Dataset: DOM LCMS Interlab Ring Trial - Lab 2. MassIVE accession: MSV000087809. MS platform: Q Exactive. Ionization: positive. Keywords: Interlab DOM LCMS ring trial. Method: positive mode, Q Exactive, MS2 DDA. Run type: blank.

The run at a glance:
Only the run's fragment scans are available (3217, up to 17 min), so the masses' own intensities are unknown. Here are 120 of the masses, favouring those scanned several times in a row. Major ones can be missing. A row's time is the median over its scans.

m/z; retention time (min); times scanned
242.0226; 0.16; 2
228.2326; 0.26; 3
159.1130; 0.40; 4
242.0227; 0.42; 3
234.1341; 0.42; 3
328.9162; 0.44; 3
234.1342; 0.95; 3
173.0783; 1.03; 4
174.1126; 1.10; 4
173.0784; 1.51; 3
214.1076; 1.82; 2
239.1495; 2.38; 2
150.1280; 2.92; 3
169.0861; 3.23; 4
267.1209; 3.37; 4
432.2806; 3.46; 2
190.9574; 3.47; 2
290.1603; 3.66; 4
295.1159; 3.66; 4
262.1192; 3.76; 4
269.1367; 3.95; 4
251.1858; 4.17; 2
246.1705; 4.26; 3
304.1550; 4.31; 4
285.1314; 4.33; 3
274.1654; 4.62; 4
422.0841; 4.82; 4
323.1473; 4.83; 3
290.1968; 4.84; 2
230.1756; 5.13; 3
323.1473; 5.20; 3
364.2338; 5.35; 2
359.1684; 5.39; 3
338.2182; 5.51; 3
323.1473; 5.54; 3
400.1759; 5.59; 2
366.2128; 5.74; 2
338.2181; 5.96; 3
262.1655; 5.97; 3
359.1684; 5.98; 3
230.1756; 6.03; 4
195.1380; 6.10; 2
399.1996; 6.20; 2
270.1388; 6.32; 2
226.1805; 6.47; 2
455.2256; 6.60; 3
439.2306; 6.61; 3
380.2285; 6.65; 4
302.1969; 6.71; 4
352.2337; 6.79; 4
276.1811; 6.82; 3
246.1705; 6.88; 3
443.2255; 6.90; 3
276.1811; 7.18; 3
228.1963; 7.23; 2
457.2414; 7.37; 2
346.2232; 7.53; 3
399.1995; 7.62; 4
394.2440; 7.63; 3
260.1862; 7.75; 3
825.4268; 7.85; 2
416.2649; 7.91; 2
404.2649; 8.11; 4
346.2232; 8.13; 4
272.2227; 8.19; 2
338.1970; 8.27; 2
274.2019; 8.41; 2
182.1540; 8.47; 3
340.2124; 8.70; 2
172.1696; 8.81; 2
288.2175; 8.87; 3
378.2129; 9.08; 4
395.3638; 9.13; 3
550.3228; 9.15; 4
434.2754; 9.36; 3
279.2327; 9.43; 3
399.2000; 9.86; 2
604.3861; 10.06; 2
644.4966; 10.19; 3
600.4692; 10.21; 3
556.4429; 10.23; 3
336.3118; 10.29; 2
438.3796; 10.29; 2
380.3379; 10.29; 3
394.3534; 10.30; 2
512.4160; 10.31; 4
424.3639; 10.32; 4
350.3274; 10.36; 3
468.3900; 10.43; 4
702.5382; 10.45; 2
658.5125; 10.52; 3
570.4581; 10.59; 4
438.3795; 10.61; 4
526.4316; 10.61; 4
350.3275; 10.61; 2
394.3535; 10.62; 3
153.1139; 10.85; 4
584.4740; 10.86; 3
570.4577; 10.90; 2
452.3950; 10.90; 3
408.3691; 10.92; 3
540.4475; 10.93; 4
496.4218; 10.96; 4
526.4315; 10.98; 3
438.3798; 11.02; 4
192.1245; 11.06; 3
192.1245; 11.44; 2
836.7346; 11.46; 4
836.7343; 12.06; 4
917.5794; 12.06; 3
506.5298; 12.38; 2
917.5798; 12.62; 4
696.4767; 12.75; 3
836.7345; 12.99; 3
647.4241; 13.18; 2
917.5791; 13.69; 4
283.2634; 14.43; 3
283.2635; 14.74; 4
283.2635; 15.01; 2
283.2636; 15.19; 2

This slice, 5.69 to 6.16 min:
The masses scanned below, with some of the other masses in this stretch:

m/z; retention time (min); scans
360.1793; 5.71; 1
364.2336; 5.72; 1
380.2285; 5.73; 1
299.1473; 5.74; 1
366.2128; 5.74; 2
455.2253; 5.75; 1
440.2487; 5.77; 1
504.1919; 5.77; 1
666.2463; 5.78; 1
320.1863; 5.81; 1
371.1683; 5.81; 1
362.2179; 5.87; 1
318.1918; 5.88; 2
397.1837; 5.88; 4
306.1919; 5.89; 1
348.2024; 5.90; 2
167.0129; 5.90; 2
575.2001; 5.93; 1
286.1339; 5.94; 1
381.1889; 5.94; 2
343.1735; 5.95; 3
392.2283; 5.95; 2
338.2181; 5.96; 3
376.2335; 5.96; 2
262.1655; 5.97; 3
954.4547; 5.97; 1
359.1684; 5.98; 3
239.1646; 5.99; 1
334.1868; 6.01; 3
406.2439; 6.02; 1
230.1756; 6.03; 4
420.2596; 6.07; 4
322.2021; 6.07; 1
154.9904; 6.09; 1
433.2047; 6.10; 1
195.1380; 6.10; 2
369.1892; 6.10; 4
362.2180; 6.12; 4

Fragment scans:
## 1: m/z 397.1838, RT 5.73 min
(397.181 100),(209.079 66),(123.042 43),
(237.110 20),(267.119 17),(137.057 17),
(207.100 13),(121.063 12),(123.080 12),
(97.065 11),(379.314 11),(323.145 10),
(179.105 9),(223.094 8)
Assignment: Small ions: 97.065 C6H9O+.

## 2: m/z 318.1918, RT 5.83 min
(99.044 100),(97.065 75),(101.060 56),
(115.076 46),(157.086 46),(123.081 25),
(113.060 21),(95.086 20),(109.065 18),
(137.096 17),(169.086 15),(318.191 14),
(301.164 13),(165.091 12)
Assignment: Composition C15H28NO6+; not identified further.
Annotated peaks:
m/z 318.191 C15H28NO6+ precursor
m/z 301.164 C15H25O6+
m/z 169.086 C9H13O3+
m/z 165.091 C10H13O2+
m/z 157.086 C8H13O3+
m/z 115.076 C6H11O2+
m/z 113.060 C6H9O2+
m/z 109.065 C7H9O+
m/z 101.060 C5H9O2+
m/z 99.044 C5H7O2+
m/z 97.065 C6H9O+
m/z 95.086 C7H11+

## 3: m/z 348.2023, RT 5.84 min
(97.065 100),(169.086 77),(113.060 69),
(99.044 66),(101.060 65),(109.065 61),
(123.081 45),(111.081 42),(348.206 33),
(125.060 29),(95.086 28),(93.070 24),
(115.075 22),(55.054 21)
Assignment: Likely formula C16H26O7 ([M+NH4]+, ion C16H30NO7+).
Annotated peaks:
m/z 348.206 C16H30NO7+ precursor
m/z 169.086 C9H13O3+
m/z 125.060 C7H9O2+
m/z 115.075 C6H11O2+
m/z 113.060 C6H9O2+
m/z 111.081 C7H11O+
m/z 109.065 C7H9O+
m/z 101.060 C5H9O2+
m/z 99.044 C5H7O2+
m/z 97.065 C6H9O+
m/z 95.086 C7H11+
m/z 93.070 C7H9+
m/z 55.054 C4H7+

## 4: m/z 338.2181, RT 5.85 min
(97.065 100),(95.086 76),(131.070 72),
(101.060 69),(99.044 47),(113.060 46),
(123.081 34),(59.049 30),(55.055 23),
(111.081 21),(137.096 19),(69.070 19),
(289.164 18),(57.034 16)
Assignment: Likely formula C15H28O7 ([M+NH4]+, ion C15H32NO7+).
Annotated peaks:
m/z 289.164 C14H25O6+
m/z 131.070 C6H11O3+
m/z 113.060 C6H9O2+
m/z 111.081 C7H11O+
m/z 101.060 C5H9O2+
m/z 99.044 C5H7O2+
m/z 97.065 C6H9O+
m/z 95.086 C7H11+
m/z 69.070 C5H9+
m/z 59.049 C3H7O+
m/z 57.034 C3H5O+
m/z 55.055 C4H7+

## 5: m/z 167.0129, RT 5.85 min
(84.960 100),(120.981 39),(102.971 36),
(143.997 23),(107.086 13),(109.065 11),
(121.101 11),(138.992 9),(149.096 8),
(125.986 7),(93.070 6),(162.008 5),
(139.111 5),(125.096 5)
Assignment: Likely inorganic or metal-containing ion.

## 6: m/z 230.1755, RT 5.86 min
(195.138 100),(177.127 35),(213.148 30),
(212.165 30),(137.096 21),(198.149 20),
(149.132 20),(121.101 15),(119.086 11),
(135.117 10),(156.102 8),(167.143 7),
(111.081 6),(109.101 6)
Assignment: Composition C12H24NO3+; not identified further.
Annotated peaks:
m/z 213.148 C12H21O3+
m/z 212.165 C12H22NO2+
m/z 198.149 C11H20NO2+
m/z 195.138 C12H19O2+
m/z 177.127 C12H17O+
m/z 167.143 C11H19O+
m/z 156.102 C8H14NO2+
m/z 149.132 C11H17+
m/z 135.117 C10H15+
m/z 119.086 C9H11+
m/z 111.081 C7H11O+
m/z 109.101 C8H13+

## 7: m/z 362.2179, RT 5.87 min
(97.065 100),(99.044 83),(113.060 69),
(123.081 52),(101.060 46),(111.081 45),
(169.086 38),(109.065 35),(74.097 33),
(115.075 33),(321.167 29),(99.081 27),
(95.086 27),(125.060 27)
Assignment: Composition C17H32NO7+; not identified further.
Annotated peaks:
m/z 169.086 C9H13O3+
m/z 125.060 C7H9O2+
m/z 115.075 C6H11O2+
m/z 113.060 C6H9O2+
m/z 111.081 C7H11O+
m/z 109.065 C7H9O+
m/z 101.060 C5H9O2+
m/z 99.081 C6H11O+
m/z 99.044 C5H7O2+
m/z 97.065 C6H9O+
m/z 95.086 C7H11+

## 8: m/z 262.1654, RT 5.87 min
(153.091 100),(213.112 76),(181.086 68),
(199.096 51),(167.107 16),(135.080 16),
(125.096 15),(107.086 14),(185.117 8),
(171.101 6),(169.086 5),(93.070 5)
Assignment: Likely formula C12H20O5 ([M+NH4]+, ion C12H24NO5+).
Candidates for C12H20O5 [M+NH4]+, with the chance of each:
dimethyl 4-oxodecanedioate, COC(=O)CCCCCC(=O)CCC(=O)OC 42%
dimethyl 5-oxodecanedioate, COC(=O)CCCCC(=O)CCCC(=O)OC 4%
none of these 54%
Annotated peaks:
m/z 213.112 C11H17O4+
m/z 199.096 C10H15O4+
m/z 185.117 C10H17O3+
m/z 181.086 C10H13O3+
m/z 171.101 C9H15O3+
m/z 169.086 C9H13O3+
m/z 167.107 C10H15O2+
m/z 153.091 C9H13O2+
m/z 135.080 C9H11O+
m/z 125.096 C8H13O+
m/z 107.086 C8H11+
m/z 93.070 C7H9+

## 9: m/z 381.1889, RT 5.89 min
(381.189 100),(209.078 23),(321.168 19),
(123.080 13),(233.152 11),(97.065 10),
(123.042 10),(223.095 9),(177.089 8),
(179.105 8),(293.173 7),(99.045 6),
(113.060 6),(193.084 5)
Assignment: Likely formula C18H30O7 ([M+Na]+, ion C18H30NaO7+).
Annotated peaks:
m/z 381.189 C18H30NaO7+ precursor
m/z 321.168 C16H26NaO5+
m/z 293.173 C15H26NaO4+
m/z 233.152 C13H22NaO2+
m/z 223.095 C10H16NaO4+
m/z 209.078 C9H14NaO4+
m/z 193.084 C9H14NaO3+
m/z 179.105 C9H16NaO2+
m/z 177.089 C9H14NaO2+
m/z 123.042 C5H8NaO2+
m/z 113.060 C6H9O2+
m/z 99.045 C5H7O2+
m/z 97.065 C6H9O+

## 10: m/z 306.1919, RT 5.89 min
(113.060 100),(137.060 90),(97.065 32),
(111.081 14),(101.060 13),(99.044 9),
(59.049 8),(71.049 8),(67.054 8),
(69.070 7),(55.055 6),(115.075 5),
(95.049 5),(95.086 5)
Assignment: Likely formula C14H24O6 ([M+NH4]+, ion C14H28NO6+).
Annotated peaks:
m/z 137.060 C8H9O2+
m/z 115.075 C6H11O2+
m/z 113.060 C6H9O2+
m/z 111.081 C7H11O+
m/z 101.060 C5H9O2+
m/z 99.044 C5H7O2+
m/z 97.065 C6H9O+
m/z 95.086 C7H11+
m/z 95.049 C6H7O+
m/z 71.049 C4H7O+
m/z 69.070 C5H9+
m/z 67.054 C5H7+
m/z 59.049 C3H7O+
m/z 55.055 C4H7+

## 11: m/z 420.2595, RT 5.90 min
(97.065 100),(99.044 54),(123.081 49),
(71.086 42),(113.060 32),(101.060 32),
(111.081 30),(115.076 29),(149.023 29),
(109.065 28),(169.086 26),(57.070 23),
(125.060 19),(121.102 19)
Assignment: Likely formula C20H34O8 ([M+NH4]+, ion C20H38NO8+).
Annotated peaks:
m/z 169.086 C9H13O3+
m/z 149.023 C8H5O3+
m/z 125.060 C7H9O2+
m/z 115.076 C6H11O2+
m/z 113.060 C6H9O2+
m/z 111.081 C7H11O+
m/z 109.065 C7H9O+
m/z 101.060 C5H9O2+
m/z 99.044 C5H7O2+
m/z 97.065 C6H9O+
m/z 71.086 C5H11+
m/z 57.070 C4H9+

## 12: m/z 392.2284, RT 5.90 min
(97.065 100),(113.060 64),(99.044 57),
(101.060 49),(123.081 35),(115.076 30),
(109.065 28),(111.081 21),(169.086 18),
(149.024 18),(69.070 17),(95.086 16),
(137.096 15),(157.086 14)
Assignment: Likely formula C18H30O8 ([M+NH4]+, ion C18H34NO8+).
Candidates for C18H30O8 [M+NH4]+, with the chance of each:
CC(OCC1CO1)C(OCC1CO1)C(OCC1CO1)C(C)OCC1CO1 7%
C(OCC(COCC1CO1)C(COCC1CO1)COCC1CO1)C1CO1 4%
none of these 89%
Annotated peaks:
m/z 169.086 C9H13O3+
m/z 157.086 C8H13O3+
m/z 149.024 C8H5O3+
m/z 115.076 C6H11O2+
m/z 113.060 C6H9O2+
m/z 111.081 C7H11O+
m/z 109.065 C7H9O+
m/z 101.060 C5H9O2+
m/z 99.044 C5H7O2+
m/z 97.065 C6H9O+
m/z 95.086 C7H11+
m/z 69.070 C5H9+

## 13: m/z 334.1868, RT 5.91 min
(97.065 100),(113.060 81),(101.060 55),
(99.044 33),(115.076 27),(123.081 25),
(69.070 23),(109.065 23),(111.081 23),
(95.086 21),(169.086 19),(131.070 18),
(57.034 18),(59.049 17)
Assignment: Likely formula C15H24O7 ([M+NH4]+, ion C15H28NO7+).
Candidates for C15H24O7 [M+NH4]+, with the chance of each:
CC1(C)OCC(C2OC(C)(C)OC2C2OC(C)(C)OC2=O)O1 11%
none of these 89%
Annotated peaks:
m/z 169.086 C9H13O3+
m/z 131.070 C6H11O3+
m/z 115.076 C6H11O2+
m/z 113.060 C6H9O2+
m/z 111.081 C7H11O+
m/z 109.065 C7H9O+
m/z 101.060 C5H9O2+
m/z 99.044 C5H7O2+
m/z 97.065 C6H9O+
m/z 95.086 C7H11+
m/z 69.070 C5H9+
m/z 59.049 C3H7O+
m/z 57.034 C3H5O+

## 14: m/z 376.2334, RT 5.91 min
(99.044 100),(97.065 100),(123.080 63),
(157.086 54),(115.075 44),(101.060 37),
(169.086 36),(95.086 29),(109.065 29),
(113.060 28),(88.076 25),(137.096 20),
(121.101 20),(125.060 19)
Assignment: Composition C18H34NO7+; not identified further.
Annotated peaks:
m/z 169.086 C9H13O3+
m/z 157.086 C8H13O3+
m/z 125.060 C7H9O2+
m/z 115.075 C6H11O2+
m/z 113.060 C6H9O2+
m/z 109.065 C7H9O+
m/z 101.060 C5H9O2+
m/z 99.044 C5H7O2+
m/z 97.065 C6H9O+
m/z 95.086 C7H11+

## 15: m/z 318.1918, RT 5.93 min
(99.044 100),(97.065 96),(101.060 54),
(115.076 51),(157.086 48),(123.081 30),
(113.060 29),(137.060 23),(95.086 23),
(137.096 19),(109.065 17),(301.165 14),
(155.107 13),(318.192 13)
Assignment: Composition C15H28NO6+; not identified further.
Annotated peaks:
m/z 318.192 C15H28NO6+ precursor
m/z 301.165 C15H25O6+
m/z 157.086 C8H13O3+
m/z 155.107 C9H15O2+
m/z 137.060 C8H9O2+
m/z 115.076 C6H11O2+
m/z 113.060 C6H9O2+
m/z 109.065 C7H9O+
m/z 101.060 C5H9O2+
m/z 99.044 C5H7O2+
m/z 97.065 C6H9O+
m/z 95.086 C7H11+

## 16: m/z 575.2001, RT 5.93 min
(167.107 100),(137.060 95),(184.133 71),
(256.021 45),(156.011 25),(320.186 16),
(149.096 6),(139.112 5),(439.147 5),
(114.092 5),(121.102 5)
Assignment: Small ions: 139.112 C9H15O+, 114.092 C6H12NO+.

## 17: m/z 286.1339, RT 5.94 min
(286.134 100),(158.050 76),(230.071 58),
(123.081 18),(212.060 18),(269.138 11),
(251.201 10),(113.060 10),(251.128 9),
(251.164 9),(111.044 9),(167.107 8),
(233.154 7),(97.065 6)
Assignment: Mass differences fit C4H8 to 230.071. Small ions: 111.044 C6H7O2+, 97.065 C6H9O+.

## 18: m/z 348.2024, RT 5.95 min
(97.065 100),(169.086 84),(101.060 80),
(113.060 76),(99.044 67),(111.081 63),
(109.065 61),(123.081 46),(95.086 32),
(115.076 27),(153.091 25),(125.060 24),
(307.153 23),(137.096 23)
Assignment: Composition C16H30NO7+; not identified further.
Annotated peaks:
m/z 169.086 C9H13O3+
m/z 153.091 C9H13O2+
m/z 125.060 C7H9O2+
m/z 115.076 C6H11O2+
m/z 113.060 C6H9O2+
m/z 111.081 C7H11O+
m/z 109.065 C7H9O+
m/z 101.060 C5H9O2+
m/z 99.044 C5H7O2+
m/z 97.065 C6H9O+
m/z 95.086 C7H11+

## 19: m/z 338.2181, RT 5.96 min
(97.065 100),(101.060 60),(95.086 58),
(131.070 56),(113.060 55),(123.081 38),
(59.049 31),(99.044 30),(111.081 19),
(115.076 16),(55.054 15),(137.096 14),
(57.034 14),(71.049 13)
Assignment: Likely formula C15H28O7 ([M+NH4]+, ion C15H32NO7+).
Annotated peaks:
m/z 131.070 C6H11O3+
m/z 115.076 C6H11O2+
m/z 113.060 C6H9O2+
m/z 111.081 C7H11O+
m/z 101.060 C5H9O2+
m/z 99.044 C5H7O2+
m/z 97.065 C6H9O+
m/z 95.086 C7H11+
m/z 71.049 C4H7O+
m/z 59.049 C3H7O+
m/z 57.034 C3H5O+
m/z 55.054 C4H7+

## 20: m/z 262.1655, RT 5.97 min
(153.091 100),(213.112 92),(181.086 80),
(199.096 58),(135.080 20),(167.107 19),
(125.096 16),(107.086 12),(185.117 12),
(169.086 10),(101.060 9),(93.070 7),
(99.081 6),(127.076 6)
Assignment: Likely formula C12H20O5 ([M+NH4]+, ion C12H24NO5+).
Candidates for C12H20O5 [M+NH4]+, with the chance of each:
dimethyl 4-oxodecanedioate, COC(=O)CCCCCC(=O)CCC(=O)OC 42%
dimethyl 5-oxodecanedioate, COC(=O)CCCCC(=O)CCCC(=O)OC 4%
none of these 54%
Annotated peaks:
m/z 213.112 C11H17O4+
m/z 199.096 C10H15O4+
m/z 185.117 C10H17O3+
m/z 181.086 C10H13O3+
m/z 169.086 C9H13O3+
m/z 167.107 C10H15O2+
m/z 153.091 C9H13O2+
m/z 135.080 C9H11O+
m/z 127.076 C7H11O2+
m/z 125.096 C8H13O+
m/z 107.086 C8H11+
m/z 101.060 C5H9O2+
m/z 99.081 C6H11O+
m/z 93.070 C7H9+

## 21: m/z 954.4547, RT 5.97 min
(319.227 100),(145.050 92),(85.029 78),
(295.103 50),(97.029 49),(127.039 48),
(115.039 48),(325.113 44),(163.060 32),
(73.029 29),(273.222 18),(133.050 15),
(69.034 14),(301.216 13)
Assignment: [M+NH4]+ of C43H68O22; a weak lead is C=C1CC23CCC4C(C)(C(=O)OC5OC(CO)C(O)C(O)C5O)CCCC4(C)C2CCC1(OC1OC(CO)C(O)C(OC2OCC(O)C(O)C2O)C1OC1OC(CO)C(O)C(O)C1O)C3 or something close to it. Class: Prenol lipids.
Annotated peaks:
m/z 325.113 C12H21O10+
m/z 319.227 C20H31O3+
m/z 301.216 C20H29O2+
m/z 295.103 C11H19O9+
m/z 273.222 C19H29O+
m/z 163.060 C6H11O5+
m/z 145.050 C6H9O4+
m/z 133.050 C5H9O4+
m/z 127.039 C6H7O3+
m/z 115.039 C5H7O3+
m/z 97.029 C5H5O2+
m/z 85.029 C4H5O2+
m/z 73.029 C3H5O2+
m/z 69.034 C4H5O+

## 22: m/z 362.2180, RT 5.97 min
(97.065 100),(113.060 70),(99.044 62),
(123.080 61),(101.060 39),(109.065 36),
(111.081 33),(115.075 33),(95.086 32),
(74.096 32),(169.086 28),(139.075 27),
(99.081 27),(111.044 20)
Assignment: Composition C17H32NO7+; not identified further.
Annotated peaks:
m/z 169.086 C9H13O3+
m/z 139.075 C8H11O2+
m/z 115.075 C6H11O2+
m/z 113.060 C6H9O2+
m/z 111.081 C7H11O+
m/z 111.044 C6H7O2+
m/z 109.065 C7H9O+
m/z 101.060 C5H9O2+
m/z 99.081 C6H11O+
m/z 99.044 C5H7O2+
m/z 97.065 C6H9O+
m/z 95.086 C7H11+

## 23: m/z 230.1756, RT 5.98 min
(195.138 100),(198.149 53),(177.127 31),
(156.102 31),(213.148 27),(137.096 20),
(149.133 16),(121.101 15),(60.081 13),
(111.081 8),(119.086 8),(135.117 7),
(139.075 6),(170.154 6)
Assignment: Composition C12H24NO3+; not identified further. Class: Lactones.
Annotated peaks:
m/z 213.148 C12H21O3+
m/z 198.149 C11H20NO2+
m/z 195.138 C12H19O2+
m/z 177.127 C12H17O+
m/z 170.154 C10H20NO+
m/z 156.102 C8H14NO2+
m/z 149.133 C11H17+
m/z 135.117 C10H15+
m/z 119.086 C9H11+
m/z 111.081 C7H11O+

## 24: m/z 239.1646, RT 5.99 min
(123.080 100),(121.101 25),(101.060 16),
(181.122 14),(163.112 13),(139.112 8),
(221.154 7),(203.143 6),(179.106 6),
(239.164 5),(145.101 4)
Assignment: Composition C14H23O3+; not identified further.
Annotated peaks:
m/z 239.164 C14H23O3+ precursor
m/z 221.154 C14H21O2+
m/z 203.143 C14H19O+
m/z 181.122 C11H17O2+
m/z 179.106 C11H15O2+
m/z 163.112 C11H15O+
m/z 145.101 C11H13+
m/z 139.112 C9H15O+
m/z 101.060 C5H9O2+

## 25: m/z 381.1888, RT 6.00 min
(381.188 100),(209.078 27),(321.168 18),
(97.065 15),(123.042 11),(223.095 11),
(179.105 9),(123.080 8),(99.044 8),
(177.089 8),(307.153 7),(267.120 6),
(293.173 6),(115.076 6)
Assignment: Likely formula C18H30O7 ([M+Na]+, ion C18H30NaO7+).
Annotated peaks:
m/z 381.188 C18H30NaO7+ precursor
m/z 321.168 C16H26NaO5+
m/z 307.153 C15H24NaO5+
m/z 293.173 C15H26NaO4+
m/z 267.120 C12H20NaO5+
m/z 223.095 C10H16NaO4+
m/z 209.078 C9H14NaO4+
m/z 179.105 C9H16NaO2+
m/z 177.089 C9H14NaO2+
m/z 123.042 C5H8NaO2+
m/z 115.076 C6H11O2+
m/z 99.044 C5H7O2+
m/z 97.065 C6H9O+

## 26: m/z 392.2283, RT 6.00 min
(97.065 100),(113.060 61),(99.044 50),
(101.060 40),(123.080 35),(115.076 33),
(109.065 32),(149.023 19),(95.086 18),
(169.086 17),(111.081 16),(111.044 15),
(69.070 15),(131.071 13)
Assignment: Likely formula C18H30O8 ([M+NH4]+, ion C18H34NO8+).
Candidates for C18H30O8 [M+NH4]+, with the chance of each:
CC(OCC1CO1)C(OCC1CO1)C(OCC1CO1)C(C)OCC1CO1 7%
C(OCC(COCC1CO1)C(COCC1CO1)COCC1CO1)C1CO1 4%
none of these 89%
Annotated peaks:
m/z 169.086 C9H13O3+
m/z 149.023 C8H5O3+
m/z 131.071 C6H11O3+
m/z 115.076 C6H11O2+
m/z 113.060 C6H9O2+
m/z 111.081 C7H11O+
m/z 111.044 C6H7O2+
m/z 109.065 C7H9O+
m/z 101.060 C5H9O2+
m/z 99.044 C5H7O2+
m/z 97.065 C6H9O+
m/z 95.086 C7H11+
m/z 69.070 C5H9+

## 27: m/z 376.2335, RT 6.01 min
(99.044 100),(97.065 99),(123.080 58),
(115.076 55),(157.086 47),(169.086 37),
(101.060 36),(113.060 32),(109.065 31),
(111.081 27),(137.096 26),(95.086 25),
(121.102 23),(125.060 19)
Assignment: Likely formula C18H30O7 ([M+NH4]+, ion C18H34NO7+).
Annotated peaks:
m/z 169.086 C9H13O3+
m/z 157.086 C8H13O3+
m/z 125.060 C7H9O2+
m/z 115.076 C6H11O2+
m/z 113.060 C6H9O2+
m/z 111.081 C7H11O+
m/z 109.065 C7H9O+
m/z 101.060 C5H9O2+
m/z 99.044 C5H7O2+
m/z 97.065 C6H9O+
m/z 95.086 C7H11+

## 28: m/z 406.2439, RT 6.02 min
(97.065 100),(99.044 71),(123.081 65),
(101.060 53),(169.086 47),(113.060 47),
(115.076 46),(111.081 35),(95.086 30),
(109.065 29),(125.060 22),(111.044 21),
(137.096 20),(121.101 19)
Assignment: Likely formula C19H32O8 ([M+NH4]+, ion C19H36NO8+).
Annotated peaks:
m/z 169.086 C9H13O3+
m/z 125.060 C7H9O2+
m/z 115.076 C6H11O2+
m/z 113.060 C6H9O2+
m/z 111.081 C7H11O+
m/z 111.044 C6H7O2+
m/z 109.065 C7H9O+
m/z 101.060 C5H9O2+
m/z 99.044 C5H7O2+
m/z 97.065 C6H9O+
m/z 95.086 C7H11+

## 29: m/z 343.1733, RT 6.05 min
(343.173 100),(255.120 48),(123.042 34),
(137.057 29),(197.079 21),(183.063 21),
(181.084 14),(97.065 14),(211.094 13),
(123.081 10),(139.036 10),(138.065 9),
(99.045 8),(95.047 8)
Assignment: Ion formula probably C15H28NaO7+.
Annotated peaks:
m/z 343.173 C15H28NaO7+ precursor
m/z 255.120 C11H20NaO5+
m/z 211.094 C9H16NaO4+
m/z 197.079 C8H14NaO4+
m/z 183.063 C7H12NaO4+
m/z 181.084 C8H14NaO3+
m/z 139.036 C5H8NaO3+
m/z 137.057 C6H10NaO2+
m/z 123.042 C5H8NaO2+
m/z 99.045 C5H7O2+
m/z 97.065 C6H9O+
m/z 95.047 C4H8NaO+

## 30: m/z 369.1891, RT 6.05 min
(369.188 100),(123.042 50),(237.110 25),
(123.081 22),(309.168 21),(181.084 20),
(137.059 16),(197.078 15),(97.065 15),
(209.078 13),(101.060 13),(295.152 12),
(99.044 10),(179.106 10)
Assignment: Likely formula C17H30O7 ([M+Na]+, ion C17H30NaO7+). This scan alone may not settle the call.
Annotated peaks:
m/z 369.188 C17H30NaO7+ precursor
m/z 309.168 C15H26NaO5+
m/z 295.152 C14H24NaO5+
m/z 237.110 C11H18NaO4+
m/z 209.078 C9H14NaO4+
m/z 197.078 C8H14NaO4+
m/z 181.084 C8H14NaO3+
m/z 123.042 C5H8NaO2+
m/z 101.060 C5H9O2+
m/z 99.044 C5H7O2+
m/z 97.065 C6H9O+

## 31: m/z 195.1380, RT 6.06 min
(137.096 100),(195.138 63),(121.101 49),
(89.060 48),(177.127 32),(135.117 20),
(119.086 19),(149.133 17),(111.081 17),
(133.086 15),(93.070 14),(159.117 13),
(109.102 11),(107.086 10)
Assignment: Composition C12H19O2+; not identified further.
Annotated peaks:
m/z 195.138 C12H19O2+ precursor
m/z 177.127 C12H17O+
m/z 159.117 C12H15+
m/z 149.133 C11H17+
m/z 135.117 C10H15+
m/z 119.086 C9H11+
m/z 111.081 C7H11O+
m/z 109.102 C8H13+
m/z 107.086 C8H11+
m/z 93.070 C7H9+

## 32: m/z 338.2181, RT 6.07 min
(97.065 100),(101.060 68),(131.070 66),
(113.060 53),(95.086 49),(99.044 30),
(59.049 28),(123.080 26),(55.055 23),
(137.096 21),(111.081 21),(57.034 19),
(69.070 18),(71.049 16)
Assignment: Likely formula C15H28O7 ([M+NH4]+, ion C15H32NO7+).
Annotated peaks:
m/z 131.070 C6H11O3+
m/z 113.060 C6H9O2+
m/z 111.081 C7H11O+
m/z 101.060 C5H9O2+
m/z 99.044 C5H7O2+
m/z 97.065 C6H9O+
m/z 95.086 C7H11+
m/z 71.049 C4H7O+
m/z 69.070 C5H9+
m/z 59.049 C3H7O+
m/z 57.034 C3H5O+
m/z 55.055 C4H7+

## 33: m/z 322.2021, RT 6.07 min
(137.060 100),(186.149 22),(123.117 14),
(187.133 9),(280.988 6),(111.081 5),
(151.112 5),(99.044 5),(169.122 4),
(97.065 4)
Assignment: Likely formula C18H27NO4 ([M+H]+, ion C18H28NO4+). Class: Phenols.
Candidates for C18H27NO4 [M+H]+, with the chance of each:
COc1cc(CNC(=O)CCCCC=CC(C)CO)ccc1O 8%
COc1cc(CNC(=O)CCCCCCCC(C)=O)ccc1O (in silico) 7%
COc1cc(CNC(=O)CCCCC2OC2C(C)C)ccc1O 5%
none of these 80%
Annotated peaks:
m/z 187.133 C10H19O3+
m/z 186.149 C10H20NO2+
m/z 169.122 C10H17O2+
m/z 151.112 C10H15O+
m/z 137.060 C8H9O2+
m/z 123.117 C9H15+
m/z 111.081 C7H11O+
m/z 99.044 C5H7O2+
m/z 97.065 C6H9O+

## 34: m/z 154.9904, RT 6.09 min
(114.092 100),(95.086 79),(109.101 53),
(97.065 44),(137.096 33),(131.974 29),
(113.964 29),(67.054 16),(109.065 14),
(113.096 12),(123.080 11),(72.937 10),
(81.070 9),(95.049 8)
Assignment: Unassigned.

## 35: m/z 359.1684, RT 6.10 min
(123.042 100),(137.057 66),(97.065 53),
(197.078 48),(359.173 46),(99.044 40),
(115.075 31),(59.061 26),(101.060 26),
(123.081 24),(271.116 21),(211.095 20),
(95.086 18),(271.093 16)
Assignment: Small ions: 115.075 C6H11O2+, 101.060 C5H9O2+, 99.044 C5H7O2+, 97.065 C6H9O+, 95.086 C7H11+, 59.061 C2H7N2+. Candidate ion formulas, none certain: C15H28NaO8+ 0.16.

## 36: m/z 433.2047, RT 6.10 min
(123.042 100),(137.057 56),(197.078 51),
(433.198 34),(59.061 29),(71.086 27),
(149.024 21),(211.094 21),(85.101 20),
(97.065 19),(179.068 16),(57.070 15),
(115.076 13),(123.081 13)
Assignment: Small ions: 115.076 C6H11O2+, 97.065 C6H9O+, 85.101 C6H13+, 71.086 C5H11+, 59.061 C2H7N2+, 57.070 C4H9+.

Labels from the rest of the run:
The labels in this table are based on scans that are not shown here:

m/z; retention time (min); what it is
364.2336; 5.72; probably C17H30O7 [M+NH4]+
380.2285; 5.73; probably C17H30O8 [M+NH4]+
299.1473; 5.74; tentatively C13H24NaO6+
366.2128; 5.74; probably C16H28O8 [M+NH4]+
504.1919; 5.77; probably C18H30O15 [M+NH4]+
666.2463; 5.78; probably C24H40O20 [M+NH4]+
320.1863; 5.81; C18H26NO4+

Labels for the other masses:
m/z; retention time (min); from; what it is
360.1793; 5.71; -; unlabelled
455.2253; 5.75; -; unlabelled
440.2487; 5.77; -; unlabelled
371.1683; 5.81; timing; probably [M+Na]+ of the molecule that gives 366.2128 (C16H28O8)
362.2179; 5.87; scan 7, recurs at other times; C17H32NO7+ (perhaps background, or a peak's tail)
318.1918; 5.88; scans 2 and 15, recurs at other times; C15H28NO6+ (perhaps background, or a peak's tail)
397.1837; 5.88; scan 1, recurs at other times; unlabelled (perhaps background, or a peak's tail)
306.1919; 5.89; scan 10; probably C14H24O6 [M+NH4]+
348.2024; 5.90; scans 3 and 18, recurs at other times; probably C16H26O7 [M+NH4]+ (perhaps background, or a peak's tail)
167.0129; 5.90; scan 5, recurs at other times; probably an inorganic or metal-containing ion (perhaps background, or a peak's tail)
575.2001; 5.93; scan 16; unlabelled
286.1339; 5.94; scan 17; unlabelled
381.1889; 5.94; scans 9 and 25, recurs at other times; probably C18H30O7 [M+Na]+ (perhaps background, or a peak's tail)
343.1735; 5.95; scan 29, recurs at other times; tentatively C15H28NaO7+ (perhaps background, or a peak's tail)
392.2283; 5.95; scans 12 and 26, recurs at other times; probably C18H30O8 [M+NH4]+ (perhaps background, or a peak's tail)
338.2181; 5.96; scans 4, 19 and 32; probably C15H28O7 [M+NH4]+
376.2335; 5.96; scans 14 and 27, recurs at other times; probably C18H30O7 [M+NH4]+ (perhaps background, or a peak's tail)
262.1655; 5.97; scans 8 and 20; probably C12H20O5 [M+NH4]+
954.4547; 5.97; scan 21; tentatively C=C1CC23CCC4C(C)(C(=O)OC5OC(CO)C(O)C(O)C5O)CCCC4(C)C2CCC1(OC1OC(CO)C(O)C(OC2OCC(O)C(O)C2O)C1OC1OC(CO)C(O)C(O)C1O)C3 or an isomer, C43H68O22 [M+NH4]+
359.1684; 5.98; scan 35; unlabelled
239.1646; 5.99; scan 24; C14H23O3+
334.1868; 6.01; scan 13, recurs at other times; probably C15H24O7 [M+NH4]+ (perhaps background, or a peak's tail)
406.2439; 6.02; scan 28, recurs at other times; probably C19H32O8 [M+NH4]+ (perhaps background, or a peak's tail)
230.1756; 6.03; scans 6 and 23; C12H24NO3+
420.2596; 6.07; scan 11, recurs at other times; probably C20H34O8 [M+NH4]+ (perhaps background, or a peak's tail)
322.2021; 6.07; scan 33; probably C18H27NO4 [M+H]+
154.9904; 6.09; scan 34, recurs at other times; unlabelled (perhaps background, or a peak's tail)
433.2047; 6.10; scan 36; unlabelled
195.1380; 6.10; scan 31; C12H19O2+
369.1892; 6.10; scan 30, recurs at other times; probably C17H30O7 [M+Na]+ (perhaps background, or a peak's tail)
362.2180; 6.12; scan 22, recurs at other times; C17H32NO7+ (perhaps background, or a peak's tail)

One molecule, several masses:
- At 5.74 min, 2 masses probably come from one molecule, C16H28O8: 366.2128 [M+NH4]+ and 371.1683 [M+Na]+.